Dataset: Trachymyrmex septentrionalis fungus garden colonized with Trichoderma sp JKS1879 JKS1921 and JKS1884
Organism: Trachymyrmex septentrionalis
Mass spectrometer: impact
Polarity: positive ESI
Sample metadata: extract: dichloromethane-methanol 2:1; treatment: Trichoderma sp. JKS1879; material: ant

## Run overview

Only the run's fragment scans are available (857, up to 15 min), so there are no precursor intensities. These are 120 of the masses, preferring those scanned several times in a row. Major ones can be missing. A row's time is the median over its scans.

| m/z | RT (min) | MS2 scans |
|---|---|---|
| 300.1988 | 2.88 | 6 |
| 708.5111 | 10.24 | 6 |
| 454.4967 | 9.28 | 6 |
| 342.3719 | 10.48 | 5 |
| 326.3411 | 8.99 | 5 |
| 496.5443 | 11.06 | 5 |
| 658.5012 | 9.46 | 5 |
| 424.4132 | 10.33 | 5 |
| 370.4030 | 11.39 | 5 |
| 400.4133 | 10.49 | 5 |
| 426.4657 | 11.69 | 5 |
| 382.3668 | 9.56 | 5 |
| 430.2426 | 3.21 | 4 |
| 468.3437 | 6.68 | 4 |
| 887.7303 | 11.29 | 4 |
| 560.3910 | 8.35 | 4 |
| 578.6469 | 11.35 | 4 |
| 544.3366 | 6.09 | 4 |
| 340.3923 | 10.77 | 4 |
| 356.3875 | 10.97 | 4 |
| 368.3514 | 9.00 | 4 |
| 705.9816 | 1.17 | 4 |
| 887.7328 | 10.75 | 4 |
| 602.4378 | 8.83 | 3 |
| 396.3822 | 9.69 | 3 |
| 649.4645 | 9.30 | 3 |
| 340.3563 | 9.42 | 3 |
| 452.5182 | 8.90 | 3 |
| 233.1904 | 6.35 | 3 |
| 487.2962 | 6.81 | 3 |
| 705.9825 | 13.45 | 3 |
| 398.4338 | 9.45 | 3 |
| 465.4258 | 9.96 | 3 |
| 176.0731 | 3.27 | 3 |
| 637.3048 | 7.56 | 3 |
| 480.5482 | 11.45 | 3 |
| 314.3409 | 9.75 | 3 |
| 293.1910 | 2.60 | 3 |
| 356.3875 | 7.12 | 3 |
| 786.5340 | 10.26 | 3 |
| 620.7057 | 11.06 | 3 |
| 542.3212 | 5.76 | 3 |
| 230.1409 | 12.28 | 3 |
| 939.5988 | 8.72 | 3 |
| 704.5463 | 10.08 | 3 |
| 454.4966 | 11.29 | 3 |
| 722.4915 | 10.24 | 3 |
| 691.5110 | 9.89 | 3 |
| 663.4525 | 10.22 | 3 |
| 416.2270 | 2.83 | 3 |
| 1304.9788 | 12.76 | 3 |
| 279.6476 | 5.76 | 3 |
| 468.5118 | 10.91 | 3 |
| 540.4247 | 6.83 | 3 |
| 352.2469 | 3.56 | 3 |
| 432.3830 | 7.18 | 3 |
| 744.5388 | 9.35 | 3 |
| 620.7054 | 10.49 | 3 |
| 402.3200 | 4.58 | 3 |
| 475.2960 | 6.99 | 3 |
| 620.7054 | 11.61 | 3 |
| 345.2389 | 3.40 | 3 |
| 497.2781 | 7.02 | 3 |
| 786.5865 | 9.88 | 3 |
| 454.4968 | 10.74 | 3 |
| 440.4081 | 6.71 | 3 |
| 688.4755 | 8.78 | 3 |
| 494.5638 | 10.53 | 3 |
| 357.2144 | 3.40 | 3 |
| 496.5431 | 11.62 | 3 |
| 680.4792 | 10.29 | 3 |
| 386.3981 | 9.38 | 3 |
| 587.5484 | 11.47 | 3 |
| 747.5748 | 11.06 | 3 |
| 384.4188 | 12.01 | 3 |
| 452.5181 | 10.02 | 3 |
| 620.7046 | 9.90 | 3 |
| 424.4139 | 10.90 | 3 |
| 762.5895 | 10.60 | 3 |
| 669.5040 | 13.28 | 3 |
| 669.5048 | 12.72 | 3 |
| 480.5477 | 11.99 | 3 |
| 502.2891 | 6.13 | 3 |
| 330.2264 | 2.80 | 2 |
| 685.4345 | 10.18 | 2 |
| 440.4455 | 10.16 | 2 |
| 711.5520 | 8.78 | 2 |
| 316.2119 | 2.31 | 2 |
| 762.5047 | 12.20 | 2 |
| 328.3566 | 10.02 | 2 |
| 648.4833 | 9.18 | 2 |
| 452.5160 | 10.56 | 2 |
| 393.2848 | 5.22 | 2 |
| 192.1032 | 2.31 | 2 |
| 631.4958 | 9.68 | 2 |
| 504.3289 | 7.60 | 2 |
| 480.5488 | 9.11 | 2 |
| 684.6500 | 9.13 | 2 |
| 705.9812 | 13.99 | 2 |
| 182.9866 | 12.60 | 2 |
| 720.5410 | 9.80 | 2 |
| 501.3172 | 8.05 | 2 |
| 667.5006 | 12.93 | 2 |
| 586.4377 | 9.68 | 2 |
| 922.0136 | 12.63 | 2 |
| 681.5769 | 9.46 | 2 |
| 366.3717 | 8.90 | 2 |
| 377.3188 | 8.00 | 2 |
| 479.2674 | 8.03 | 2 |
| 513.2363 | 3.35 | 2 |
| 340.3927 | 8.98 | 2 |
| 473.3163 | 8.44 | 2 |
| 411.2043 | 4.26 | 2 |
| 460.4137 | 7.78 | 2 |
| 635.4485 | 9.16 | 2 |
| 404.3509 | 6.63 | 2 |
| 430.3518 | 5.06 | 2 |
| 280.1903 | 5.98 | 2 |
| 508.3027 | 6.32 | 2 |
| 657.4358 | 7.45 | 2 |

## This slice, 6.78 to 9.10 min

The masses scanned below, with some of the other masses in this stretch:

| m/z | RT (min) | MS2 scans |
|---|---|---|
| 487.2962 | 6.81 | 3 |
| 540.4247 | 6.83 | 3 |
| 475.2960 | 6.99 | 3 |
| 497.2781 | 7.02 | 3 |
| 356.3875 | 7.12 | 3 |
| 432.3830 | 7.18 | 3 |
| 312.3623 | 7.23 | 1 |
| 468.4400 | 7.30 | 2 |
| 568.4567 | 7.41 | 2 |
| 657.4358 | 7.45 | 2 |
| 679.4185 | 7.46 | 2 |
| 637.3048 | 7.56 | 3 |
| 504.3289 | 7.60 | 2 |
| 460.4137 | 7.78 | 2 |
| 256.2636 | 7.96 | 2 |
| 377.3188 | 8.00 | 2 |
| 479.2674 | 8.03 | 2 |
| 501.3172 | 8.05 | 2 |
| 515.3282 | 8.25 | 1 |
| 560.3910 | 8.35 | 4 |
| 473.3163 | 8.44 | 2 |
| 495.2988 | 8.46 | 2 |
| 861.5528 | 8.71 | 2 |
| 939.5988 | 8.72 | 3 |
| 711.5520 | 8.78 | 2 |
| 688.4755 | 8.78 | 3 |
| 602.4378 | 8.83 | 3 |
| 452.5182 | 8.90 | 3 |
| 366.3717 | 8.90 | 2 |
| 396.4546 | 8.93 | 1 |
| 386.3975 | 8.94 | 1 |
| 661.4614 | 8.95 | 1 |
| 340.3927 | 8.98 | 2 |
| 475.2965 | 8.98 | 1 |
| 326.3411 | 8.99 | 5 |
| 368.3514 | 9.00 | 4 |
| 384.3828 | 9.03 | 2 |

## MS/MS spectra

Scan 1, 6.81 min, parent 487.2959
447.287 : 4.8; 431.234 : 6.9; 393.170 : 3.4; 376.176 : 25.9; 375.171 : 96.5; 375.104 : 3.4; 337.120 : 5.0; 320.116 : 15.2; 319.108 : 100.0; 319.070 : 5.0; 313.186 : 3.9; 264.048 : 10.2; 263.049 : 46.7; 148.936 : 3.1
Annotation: Ion formula probably C29H44O4P+. This scan alone may not settle the call.

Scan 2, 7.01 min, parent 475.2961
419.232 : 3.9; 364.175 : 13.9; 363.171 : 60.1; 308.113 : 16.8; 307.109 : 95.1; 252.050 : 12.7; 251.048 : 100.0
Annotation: Ion C28H44O4P+, likely [M+H]+ of C28H43O4P; structure open. Class: Organic phosphoric acids and derivatives.
Fragment ions: 251.048: C12H12O4P+ | 307.109: C16H20O4P+ | 363.171: C20H28O4P+

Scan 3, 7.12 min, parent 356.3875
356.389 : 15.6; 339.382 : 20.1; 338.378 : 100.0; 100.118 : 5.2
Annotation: Ion C23H50NO+, likely [M+H]+ of C23H49NO; structure open.
Fragment ions: 338.378: C23H48N+ loss of H2O | 356.389: C23H50NO+ (precursor)

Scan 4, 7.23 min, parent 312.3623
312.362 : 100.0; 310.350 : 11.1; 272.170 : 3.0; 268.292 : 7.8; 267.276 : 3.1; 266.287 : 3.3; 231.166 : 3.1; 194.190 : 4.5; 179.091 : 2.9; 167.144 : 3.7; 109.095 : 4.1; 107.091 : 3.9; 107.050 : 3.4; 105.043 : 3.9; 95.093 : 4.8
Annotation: Ion formula probably C21H46N+.

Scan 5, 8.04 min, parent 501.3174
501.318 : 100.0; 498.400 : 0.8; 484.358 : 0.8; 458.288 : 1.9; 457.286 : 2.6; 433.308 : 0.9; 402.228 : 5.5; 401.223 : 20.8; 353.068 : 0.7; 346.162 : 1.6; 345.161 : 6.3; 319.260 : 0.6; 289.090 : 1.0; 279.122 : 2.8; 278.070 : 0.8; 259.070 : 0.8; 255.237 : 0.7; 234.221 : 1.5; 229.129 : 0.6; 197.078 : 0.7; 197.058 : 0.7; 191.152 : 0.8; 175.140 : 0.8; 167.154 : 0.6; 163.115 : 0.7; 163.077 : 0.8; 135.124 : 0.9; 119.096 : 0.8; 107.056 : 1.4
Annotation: Candidate ion formulas, none certain: C25H45N2O8+, score 0.10. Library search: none.

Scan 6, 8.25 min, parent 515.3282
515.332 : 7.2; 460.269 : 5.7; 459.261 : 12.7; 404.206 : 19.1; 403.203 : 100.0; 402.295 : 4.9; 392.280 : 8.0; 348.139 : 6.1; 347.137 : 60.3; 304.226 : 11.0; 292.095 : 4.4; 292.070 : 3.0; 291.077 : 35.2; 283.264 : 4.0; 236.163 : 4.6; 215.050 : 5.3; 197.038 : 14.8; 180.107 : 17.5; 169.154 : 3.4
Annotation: Ion C31H48O4P+, likely [M+H]+ of C31H47O4P; structure open.
Ranked candidates for C31H47O4P [M+H]+: CC(=O)CP(=O)(Oc1ccc(C(C)(C)C)cc1C(C)(C)C)Oc1ccc(C(C)(C)C)cc1C(C)(C)C (in silico): 0.06 | CC(C)(C)c1cc2c(c(C(C)(C)C)c1)OP(=O)(O)Oc1c(cc(C(C)(C)C)cc1C(C)(C)C)CCC2: 0.06 | none of these: 0.88
Fragment ions: 291.077: C15H16O4P+ | 403.203: C23H32O4P+ | 515.332: C31H48O4P+ (precursor)

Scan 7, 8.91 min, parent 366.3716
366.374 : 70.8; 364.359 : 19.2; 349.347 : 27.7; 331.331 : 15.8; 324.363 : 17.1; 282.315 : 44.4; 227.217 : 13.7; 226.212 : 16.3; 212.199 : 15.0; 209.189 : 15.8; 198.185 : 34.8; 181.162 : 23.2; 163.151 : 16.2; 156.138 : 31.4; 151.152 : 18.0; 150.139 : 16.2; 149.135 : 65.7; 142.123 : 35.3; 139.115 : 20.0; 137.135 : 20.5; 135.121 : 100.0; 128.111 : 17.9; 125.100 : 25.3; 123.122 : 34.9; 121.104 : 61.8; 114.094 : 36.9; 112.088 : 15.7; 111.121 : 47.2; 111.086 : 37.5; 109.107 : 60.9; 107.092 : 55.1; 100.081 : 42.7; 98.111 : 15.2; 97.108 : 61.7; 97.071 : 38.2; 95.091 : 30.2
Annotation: Ion formula probably C24H48NO+. This scan alone may not settle the call. Much of the strong signal is not assigned to this ion.

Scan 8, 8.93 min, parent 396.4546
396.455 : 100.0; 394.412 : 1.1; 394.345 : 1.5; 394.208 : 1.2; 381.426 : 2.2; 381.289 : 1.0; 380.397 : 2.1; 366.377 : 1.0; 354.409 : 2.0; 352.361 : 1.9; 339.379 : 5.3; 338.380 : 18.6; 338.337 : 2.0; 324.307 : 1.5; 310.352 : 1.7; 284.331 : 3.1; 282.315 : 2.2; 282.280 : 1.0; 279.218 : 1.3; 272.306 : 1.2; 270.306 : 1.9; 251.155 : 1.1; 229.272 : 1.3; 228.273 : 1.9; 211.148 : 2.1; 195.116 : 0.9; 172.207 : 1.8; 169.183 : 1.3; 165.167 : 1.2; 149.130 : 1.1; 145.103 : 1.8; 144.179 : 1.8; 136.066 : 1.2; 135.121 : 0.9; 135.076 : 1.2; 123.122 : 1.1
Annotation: Neutral losses: C3H6 to 354.409. Small ions: 172.207 C11H26N+, 145.103 C11H13+. Candidate ion formulas, none certain: C27H58N+, score 0.41. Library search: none.

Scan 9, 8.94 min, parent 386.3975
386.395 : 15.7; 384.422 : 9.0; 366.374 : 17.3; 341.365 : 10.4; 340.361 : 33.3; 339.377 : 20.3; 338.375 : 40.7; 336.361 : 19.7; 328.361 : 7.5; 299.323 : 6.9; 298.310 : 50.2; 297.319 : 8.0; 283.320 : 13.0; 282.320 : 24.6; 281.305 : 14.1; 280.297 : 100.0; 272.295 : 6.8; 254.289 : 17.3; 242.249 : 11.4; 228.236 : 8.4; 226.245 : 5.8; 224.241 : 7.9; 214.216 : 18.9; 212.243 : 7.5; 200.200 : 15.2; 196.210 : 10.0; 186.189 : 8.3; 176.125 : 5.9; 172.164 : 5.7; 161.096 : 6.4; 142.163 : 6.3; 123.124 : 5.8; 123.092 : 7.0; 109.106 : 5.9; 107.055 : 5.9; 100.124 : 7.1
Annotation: Ion formula probably C24H52NO2+.

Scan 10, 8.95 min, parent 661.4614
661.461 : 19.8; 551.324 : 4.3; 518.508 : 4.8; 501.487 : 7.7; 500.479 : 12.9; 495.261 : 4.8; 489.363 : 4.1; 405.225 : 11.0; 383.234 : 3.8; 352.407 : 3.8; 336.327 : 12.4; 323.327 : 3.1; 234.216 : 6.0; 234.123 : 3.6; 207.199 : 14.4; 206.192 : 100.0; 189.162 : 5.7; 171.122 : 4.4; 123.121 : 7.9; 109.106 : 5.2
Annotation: Ion formula probably C37H66NaO8+. This spectrum alone may not be enough to confirm it. Much of the strong signal is not assigned to this ion.

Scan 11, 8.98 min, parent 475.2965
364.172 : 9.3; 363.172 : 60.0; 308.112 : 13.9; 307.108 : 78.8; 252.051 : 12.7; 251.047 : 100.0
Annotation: Ion C28H44O4P+, likely [M+H]+ of C28H43O4P; structure open. Class: Organic phosphoric acids and derivatives.
Fragment ions: 251.047: C12H12O4P+ | 363.172: C20H28O4P+

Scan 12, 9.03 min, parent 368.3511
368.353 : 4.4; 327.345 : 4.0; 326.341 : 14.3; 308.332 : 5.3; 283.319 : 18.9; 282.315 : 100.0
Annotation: The ion is C23H46NO2+.
Fragment ions: 282.315: C19H40N+ loss of C4H6O2 | 308.332: C21H42N+ loss of C2H4O2 | 368.353: C23H46NO2+ (precursor)

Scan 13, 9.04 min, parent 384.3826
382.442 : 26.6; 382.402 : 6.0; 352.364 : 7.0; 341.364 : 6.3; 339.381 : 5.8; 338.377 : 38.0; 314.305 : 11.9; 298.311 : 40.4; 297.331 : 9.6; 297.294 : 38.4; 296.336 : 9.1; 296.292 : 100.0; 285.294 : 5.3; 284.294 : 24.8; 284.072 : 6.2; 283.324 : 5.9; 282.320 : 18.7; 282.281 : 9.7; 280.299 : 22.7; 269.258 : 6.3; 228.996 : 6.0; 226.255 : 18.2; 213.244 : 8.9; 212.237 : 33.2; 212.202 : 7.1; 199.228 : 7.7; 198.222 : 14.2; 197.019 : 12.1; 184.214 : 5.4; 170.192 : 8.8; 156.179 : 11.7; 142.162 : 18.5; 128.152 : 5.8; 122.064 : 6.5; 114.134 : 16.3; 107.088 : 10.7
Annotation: Ion formula probably C24H50NO2+.

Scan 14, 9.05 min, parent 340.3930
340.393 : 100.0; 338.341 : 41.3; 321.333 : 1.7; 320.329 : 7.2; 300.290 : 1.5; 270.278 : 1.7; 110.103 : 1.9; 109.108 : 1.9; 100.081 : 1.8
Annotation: Ion formula probably C23H50N+. This scan alone may not settle the call.

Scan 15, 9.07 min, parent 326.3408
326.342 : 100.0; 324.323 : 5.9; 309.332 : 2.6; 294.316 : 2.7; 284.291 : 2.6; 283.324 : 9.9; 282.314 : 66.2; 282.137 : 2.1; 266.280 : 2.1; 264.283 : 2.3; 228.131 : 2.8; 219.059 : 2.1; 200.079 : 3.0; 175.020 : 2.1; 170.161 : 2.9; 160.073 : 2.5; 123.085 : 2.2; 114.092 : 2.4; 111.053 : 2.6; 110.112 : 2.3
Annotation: The ion is C21H44NO+. This scan alone may not settle the call.

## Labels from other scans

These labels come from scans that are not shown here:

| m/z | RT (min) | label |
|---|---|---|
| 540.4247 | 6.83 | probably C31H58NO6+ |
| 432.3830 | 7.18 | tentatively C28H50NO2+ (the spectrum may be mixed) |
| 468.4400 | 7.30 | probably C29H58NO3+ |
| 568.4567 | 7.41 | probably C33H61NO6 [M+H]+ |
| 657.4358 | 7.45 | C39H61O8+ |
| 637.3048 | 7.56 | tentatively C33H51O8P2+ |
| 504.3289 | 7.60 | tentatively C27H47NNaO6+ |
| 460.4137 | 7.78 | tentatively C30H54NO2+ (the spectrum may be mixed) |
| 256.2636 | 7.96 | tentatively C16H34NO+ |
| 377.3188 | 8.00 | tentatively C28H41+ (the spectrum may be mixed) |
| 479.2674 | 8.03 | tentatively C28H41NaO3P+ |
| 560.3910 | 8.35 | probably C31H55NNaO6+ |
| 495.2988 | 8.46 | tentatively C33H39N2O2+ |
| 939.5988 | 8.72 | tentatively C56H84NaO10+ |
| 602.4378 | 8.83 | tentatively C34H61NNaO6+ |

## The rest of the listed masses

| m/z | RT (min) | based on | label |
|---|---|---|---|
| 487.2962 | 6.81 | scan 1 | tentatively C29H44O4P+ |
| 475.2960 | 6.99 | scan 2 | probably C28H43O4P [M+H]+ |
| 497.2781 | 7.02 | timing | probably [M+Na]+ of the molecule that gives 475.2960 (C28H43O4P) |
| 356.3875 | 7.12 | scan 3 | probably C23H49NO [M+H]+ |
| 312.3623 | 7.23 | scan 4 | tentatively C21H46N+ |
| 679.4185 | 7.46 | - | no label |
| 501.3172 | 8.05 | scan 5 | no label |
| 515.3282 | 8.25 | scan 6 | probably C31H47O4P [M+H]+ |
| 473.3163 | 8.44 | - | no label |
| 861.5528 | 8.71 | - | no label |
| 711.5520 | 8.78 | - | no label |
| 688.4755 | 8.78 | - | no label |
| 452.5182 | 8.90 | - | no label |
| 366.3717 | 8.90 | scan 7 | tentatively C24H48NO+ (the spectrum may be mixed) |
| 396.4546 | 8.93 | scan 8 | no label |
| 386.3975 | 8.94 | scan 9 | tentatively C24H52NO2+ |
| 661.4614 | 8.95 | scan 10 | tentatively C37H66NaO8+ (the spectrum may be mixed) |
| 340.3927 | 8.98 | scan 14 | tentatively C23H50N+ |
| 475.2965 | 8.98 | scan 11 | probably C28H43O4P [M+H]+ |
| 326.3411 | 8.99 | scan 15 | probably C21H44NO+ |
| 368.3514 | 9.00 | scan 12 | C23H46NO2+ |
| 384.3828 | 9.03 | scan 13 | tentatively C24H50NO2+ |

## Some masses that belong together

- At 6.99 min, 2 masses probably come from one molecule, C28H43O4P: 475.2960 [M+H]+ and 497.2781 [M+Na]+.